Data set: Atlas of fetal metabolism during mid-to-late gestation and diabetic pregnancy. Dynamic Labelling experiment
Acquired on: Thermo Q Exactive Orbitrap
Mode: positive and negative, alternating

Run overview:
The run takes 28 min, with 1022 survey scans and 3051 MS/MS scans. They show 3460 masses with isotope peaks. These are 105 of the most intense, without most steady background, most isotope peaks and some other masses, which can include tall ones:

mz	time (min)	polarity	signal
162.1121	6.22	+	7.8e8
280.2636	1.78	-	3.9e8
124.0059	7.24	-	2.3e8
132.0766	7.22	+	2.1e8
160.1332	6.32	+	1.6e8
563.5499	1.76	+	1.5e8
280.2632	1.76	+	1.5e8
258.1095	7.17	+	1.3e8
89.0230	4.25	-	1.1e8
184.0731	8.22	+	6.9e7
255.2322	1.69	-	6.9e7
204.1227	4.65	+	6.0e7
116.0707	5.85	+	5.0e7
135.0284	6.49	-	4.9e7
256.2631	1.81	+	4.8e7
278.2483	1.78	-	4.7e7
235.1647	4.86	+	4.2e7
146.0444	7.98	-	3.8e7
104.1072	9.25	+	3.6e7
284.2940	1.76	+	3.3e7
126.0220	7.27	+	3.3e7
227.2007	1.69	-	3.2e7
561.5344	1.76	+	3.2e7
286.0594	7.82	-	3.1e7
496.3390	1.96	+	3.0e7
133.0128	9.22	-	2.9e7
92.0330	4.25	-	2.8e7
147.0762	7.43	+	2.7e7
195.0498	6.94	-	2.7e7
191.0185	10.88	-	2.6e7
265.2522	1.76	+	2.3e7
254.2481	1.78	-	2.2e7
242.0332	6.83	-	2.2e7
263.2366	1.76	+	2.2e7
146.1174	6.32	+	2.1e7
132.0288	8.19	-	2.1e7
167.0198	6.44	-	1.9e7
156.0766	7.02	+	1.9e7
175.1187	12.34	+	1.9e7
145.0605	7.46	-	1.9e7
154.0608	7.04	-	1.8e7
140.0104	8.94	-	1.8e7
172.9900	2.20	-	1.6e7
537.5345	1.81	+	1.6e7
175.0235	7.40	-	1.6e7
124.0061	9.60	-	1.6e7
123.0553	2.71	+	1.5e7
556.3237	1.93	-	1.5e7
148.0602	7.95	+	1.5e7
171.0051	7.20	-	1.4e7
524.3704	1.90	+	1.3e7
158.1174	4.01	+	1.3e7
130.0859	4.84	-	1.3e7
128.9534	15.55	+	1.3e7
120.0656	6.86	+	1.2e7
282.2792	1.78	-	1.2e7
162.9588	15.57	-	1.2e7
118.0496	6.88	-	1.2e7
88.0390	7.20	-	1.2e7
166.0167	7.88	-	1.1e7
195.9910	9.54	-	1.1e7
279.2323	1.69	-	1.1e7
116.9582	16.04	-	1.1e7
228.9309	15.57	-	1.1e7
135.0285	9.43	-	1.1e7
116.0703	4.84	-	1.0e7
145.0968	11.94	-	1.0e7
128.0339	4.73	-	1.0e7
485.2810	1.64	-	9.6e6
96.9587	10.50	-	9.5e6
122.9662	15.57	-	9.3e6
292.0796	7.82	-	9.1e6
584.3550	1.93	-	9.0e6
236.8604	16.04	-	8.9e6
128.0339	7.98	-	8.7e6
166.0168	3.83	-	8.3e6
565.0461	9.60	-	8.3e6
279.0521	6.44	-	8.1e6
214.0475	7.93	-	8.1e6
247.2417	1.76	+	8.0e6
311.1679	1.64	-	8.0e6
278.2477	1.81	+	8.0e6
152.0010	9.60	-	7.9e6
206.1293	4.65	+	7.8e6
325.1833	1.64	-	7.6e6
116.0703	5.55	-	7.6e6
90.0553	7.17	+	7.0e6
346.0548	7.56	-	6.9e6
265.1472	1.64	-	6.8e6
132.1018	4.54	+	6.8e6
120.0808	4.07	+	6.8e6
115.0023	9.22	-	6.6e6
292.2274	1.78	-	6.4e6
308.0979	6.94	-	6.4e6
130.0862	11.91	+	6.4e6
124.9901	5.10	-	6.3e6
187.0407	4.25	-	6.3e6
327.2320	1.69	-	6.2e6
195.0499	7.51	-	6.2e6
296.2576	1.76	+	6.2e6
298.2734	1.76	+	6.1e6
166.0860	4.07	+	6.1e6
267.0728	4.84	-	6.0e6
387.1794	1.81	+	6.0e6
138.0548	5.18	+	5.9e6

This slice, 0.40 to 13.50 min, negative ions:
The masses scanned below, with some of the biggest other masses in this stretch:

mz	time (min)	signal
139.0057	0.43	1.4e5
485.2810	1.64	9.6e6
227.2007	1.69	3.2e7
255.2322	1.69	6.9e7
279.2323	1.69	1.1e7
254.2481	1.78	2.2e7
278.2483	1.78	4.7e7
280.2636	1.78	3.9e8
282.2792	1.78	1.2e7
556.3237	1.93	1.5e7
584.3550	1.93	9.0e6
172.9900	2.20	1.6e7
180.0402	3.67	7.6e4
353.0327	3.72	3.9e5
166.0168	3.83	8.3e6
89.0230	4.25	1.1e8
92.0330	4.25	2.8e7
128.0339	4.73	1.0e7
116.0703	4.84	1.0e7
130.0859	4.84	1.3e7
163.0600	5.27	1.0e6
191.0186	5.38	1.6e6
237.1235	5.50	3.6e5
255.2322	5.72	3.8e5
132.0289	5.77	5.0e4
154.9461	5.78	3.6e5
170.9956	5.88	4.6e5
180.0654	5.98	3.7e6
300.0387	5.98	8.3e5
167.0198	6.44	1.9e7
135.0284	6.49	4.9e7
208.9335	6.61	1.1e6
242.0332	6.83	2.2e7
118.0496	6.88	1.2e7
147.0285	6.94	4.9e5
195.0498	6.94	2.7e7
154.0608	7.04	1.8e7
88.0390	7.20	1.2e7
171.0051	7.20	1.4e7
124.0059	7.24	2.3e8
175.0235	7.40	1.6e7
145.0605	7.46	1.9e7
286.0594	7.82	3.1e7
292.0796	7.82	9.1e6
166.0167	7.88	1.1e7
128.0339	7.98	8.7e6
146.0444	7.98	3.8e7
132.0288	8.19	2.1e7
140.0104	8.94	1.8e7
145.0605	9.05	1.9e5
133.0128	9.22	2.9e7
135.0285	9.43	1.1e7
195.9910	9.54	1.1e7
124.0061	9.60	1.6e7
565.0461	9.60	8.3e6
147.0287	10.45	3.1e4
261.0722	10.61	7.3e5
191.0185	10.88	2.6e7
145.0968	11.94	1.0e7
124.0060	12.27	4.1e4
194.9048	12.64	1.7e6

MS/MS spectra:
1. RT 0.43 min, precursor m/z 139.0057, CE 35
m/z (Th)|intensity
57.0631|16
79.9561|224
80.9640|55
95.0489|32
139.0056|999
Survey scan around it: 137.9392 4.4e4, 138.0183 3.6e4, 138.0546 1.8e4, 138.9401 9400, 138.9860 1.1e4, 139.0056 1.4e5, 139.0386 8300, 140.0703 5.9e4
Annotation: Likely inorganic or metal-containing ion.

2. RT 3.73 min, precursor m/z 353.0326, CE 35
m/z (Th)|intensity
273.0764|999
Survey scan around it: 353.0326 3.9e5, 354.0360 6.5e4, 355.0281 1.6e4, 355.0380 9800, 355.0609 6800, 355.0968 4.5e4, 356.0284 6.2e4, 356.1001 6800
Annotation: Ion C15H13O8S-, likely [M-H]- of C15H14O8S; structure open. This scan alone may not settle the call.
Structure candidates for C15H14O8S [M-H]-, most likely first:
  CC(C(=O)c1c(O)cc(O)cc1O)c1ccc(OS(=O)(=O)O)cc1 0.09
  Dihydronaringenin-O-sulphate, O=C(CCc1ccc(OS(=O)(=O)O)cc1)c1c(O)cc(O)cc1O 0.03
  not listed 0.88
Fragment ions:
  273.0764 = C15H13O5- loss of SO3

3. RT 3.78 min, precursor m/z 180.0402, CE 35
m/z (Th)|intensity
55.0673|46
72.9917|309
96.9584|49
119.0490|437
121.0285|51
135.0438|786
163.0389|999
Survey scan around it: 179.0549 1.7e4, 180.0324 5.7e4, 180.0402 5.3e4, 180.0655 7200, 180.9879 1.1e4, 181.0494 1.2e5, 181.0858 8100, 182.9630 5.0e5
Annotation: Candidate ion formulas, none certain: C7H6N3O3-, score 0.56. The spectrum may be mixed.

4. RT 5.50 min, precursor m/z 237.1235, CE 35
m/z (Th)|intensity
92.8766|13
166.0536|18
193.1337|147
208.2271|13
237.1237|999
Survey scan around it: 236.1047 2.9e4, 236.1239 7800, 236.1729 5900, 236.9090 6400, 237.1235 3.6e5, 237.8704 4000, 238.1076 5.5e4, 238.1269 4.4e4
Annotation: Ion formula probably C12H17N2O3-. This scan alone may not settle the call.
Fragment ions:
  193.1337 = C11H17N2O- loss of CO2
  237.1237 = C12H17N2O3- (precursor)

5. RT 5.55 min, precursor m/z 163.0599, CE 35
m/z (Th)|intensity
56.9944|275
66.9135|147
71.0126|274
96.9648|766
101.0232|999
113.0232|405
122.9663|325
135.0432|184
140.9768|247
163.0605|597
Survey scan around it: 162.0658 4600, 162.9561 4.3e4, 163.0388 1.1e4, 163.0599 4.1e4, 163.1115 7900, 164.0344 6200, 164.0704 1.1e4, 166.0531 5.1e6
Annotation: Ion formula C6H11O5-; adduct and structure open. This scan alone may not settle the call. The spectrum may be mixed.

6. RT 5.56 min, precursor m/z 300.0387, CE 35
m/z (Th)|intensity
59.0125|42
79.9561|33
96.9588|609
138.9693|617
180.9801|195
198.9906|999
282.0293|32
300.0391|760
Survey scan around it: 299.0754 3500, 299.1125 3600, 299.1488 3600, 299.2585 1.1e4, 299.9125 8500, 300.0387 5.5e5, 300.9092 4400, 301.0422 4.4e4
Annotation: Ion formula C8H14NO9S-; adduct and structure open.

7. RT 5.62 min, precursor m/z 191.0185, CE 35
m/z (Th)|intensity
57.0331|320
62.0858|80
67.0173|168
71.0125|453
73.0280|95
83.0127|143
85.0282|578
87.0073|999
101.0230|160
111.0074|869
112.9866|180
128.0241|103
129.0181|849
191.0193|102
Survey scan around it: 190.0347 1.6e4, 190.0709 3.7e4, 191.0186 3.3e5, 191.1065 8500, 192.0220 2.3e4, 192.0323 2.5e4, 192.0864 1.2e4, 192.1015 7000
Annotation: Ion formula C6H7O7-; adduct and structure open. This scan alone may not settle the call.

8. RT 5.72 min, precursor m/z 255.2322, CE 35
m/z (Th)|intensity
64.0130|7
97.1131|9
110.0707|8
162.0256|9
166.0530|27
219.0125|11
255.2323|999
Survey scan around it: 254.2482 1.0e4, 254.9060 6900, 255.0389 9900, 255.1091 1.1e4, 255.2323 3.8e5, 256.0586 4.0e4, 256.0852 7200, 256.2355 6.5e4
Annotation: Ion formula probably C16H31O2-.

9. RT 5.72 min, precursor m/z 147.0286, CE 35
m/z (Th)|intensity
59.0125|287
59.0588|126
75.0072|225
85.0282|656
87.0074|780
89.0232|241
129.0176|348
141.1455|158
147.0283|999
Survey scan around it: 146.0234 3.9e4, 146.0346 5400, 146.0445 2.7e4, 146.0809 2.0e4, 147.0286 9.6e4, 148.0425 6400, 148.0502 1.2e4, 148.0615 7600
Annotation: Losses from the precursor: H2O to 129.0176, C2H4O2 to 87.0074.

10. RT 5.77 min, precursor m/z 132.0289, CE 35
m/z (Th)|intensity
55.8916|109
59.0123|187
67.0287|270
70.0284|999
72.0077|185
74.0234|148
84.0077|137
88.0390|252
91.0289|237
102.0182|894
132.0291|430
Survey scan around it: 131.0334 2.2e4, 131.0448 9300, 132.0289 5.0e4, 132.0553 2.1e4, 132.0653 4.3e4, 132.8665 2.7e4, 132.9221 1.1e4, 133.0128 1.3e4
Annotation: Losses from the precursor: CH2O to 102.0182. The spectrum may be mixed.

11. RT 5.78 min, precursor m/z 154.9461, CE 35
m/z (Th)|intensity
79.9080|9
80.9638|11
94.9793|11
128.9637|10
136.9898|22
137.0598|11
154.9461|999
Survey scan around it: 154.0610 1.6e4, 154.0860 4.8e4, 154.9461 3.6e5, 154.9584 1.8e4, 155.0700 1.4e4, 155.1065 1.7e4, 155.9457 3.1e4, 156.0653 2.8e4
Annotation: Likely inorganic or metal-containing ion.

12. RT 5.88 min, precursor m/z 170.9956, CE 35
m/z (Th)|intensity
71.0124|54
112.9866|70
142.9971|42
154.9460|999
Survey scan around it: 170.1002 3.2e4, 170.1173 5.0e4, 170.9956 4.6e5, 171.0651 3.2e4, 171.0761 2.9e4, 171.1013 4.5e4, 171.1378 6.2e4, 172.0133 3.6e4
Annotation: Likely inorganic or metal-containing ion.

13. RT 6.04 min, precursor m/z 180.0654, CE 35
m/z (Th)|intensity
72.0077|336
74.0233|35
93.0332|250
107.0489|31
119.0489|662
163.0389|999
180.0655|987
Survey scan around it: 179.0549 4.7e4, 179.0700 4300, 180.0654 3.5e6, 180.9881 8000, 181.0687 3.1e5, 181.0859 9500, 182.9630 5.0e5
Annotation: Ion formula probably C9H10NO3-. This spectrum alone may not be enough to confirm it.

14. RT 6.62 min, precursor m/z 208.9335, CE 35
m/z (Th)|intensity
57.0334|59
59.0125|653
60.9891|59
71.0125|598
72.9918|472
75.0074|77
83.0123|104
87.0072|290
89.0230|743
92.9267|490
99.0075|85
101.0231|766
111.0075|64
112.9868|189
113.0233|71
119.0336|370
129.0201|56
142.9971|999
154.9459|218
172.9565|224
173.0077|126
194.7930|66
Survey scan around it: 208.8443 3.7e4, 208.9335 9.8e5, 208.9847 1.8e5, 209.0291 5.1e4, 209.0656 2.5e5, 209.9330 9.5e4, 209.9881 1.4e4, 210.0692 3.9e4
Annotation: Losses from the precursor: HCl to 172.9565.

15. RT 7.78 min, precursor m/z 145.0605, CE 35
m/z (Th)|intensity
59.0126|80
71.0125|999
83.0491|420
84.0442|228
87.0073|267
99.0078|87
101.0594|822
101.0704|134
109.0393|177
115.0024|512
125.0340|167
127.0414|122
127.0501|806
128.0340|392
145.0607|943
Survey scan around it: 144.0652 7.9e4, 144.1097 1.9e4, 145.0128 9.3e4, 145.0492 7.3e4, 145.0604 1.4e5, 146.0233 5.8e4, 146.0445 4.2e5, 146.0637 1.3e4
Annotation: Ion formula C5H9N2O3-; adduct and structure open. This scan alone may not settle the call. The spectrum may be mixed.

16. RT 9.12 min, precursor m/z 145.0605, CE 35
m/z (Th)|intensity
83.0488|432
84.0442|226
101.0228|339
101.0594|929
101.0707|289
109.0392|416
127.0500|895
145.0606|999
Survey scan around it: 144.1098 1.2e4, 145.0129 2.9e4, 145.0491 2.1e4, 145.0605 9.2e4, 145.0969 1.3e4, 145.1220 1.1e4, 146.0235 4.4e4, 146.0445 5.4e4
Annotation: Ion formula probably C5H9N2O3-. This spectrum alone may not be enough to confirm it.

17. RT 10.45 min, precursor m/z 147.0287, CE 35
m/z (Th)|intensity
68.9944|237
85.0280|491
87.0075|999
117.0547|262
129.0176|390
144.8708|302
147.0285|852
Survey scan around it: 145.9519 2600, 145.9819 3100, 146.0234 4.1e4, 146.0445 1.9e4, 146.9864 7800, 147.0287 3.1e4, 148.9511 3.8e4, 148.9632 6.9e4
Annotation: Losses from the precursor: H2O to 129.0176, C2H4O2 to 87.0075.

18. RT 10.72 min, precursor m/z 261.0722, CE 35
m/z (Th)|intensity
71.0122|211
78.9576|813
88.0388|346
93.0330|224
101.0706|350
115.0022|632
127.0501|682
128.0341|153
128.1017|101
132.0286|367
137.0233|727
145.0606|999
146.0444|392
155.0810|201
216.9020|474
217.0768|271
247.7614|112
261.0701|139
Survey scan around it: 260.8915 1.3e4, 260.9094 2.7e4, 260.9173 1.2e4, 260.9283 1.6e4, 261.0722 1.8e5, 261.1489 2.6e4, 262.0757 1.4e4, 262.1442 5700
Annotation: Ion formula C9H13N2O7-; adduct and structure open.

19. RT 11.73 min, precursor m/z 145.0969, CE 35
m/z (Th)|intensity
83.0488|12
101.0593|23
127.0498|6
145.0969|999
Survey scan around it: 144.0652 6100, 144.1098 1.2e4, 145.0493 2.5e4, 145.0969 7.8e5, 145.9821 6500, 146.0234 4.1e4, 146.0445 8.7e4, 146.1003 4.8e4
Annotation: Ion formula C6H13N2O2-; adduct and structure open. This scan alone may not settle the call.

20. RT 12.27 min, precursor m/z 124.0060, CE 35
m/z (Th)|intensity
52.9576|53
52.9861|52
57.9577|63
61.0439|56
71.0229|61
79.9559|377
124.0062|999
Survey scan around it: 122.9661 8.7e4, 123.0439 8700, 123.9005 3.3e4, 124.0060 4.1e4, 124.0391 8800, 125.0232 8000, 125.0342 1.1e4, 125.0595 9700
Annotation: Likely inorganic or metal-containing ion. The spectrum may be mixed.

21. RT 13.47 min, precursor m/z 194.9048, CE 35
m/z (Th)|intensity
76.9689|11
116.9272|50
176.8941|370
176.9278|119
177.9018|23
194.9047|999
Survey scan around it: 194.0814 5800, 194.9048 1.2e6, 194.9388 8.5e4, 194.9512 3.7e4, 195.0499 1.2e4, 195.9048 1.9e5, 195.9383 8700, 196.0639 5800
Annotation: Likely inorganic or metal-containing ion.

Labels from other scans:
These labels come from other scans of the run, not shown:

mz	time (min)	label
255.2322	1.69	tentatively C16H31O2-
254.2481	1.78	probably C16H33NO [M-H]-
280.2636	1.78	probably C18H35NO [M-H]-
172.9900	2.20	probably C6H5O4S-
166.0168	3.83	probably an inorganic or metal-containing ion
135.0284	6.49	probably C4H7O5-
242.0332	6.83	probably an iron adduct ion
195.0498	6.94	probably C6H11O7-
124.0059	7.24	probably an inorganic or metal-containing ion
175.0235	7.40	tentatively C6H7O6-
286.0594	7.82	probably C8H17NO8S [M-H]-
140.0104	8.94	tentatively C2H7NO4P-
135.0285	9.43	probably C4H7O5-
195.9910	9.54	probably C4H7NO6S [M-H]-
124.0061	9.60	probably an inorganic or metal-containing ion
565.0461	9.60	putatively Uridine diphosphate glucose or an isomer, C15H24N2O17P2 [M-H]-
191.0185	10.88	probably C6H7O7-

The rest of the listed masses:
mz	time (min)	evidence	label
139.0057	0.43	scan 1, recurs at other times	probably an inorganic or metal-containing ion (perhaps background, or a peak's tail)
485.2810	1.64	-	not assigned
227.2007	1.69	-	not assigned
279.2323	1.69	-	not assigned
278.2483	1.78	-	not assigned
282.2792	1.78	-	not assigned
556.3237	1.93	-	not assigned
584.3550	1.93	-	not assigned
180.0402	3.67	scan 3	not assigned
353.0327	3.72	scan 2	probably C15H14O8S [M-H]-
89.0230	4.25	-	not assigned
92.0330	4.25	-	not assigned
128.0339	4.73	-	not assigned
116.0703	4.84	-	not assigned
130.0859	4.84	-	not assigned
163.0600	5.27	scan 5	probably C6H11O5- (the spectrum may be mixed)
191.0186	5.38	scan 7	probably C6H7O7-
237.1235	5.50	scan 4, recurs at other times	tentatively C12H17N2O3- (perhaps background, or a peak's tail)
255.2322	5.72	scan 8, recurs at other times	tentatively C16H31O2- (perhaps background, or a peak's tail)
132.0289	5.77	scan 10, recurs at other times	not assigned (perhaps background, or a peak's tail)
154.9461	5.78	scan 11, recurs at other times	probably an inorganic or metal-containing ion (perhaps background, or a peak's tail)
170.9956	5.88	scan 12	probably an inorganic or metal-containing ion
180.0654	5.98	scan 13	tentatively C9H10NO3-
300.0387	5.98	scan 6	probably C8H14NO9S-
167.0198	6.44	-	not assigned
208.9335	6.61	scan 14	not assigned
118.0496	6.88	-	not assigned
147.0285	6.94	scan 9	not assigned
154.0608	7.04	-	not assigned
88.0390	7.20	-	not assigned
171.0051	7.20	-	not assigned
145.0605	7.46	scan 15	probably C5H9N2O3- (the spectrum may be mixed)
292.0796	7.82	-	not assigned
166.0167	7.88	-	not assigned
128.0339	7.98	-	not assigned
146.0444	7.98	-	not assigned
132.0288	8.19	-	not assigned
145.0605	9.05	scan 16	tentatively C5H9N2O3-
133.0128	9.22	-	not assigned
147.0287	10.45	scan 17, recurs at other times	not assigned (perhaps background, or a peak's tail)
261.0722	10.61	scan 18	probably C9H13N2O7-
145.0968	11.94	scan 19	probably C6H13N2O2-
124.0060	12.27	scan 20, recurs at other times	probably an inorganic or metal-containing ion (perhaps background, or a peak's tail)
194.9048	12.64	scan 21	probably an inorganic or metal-containing ion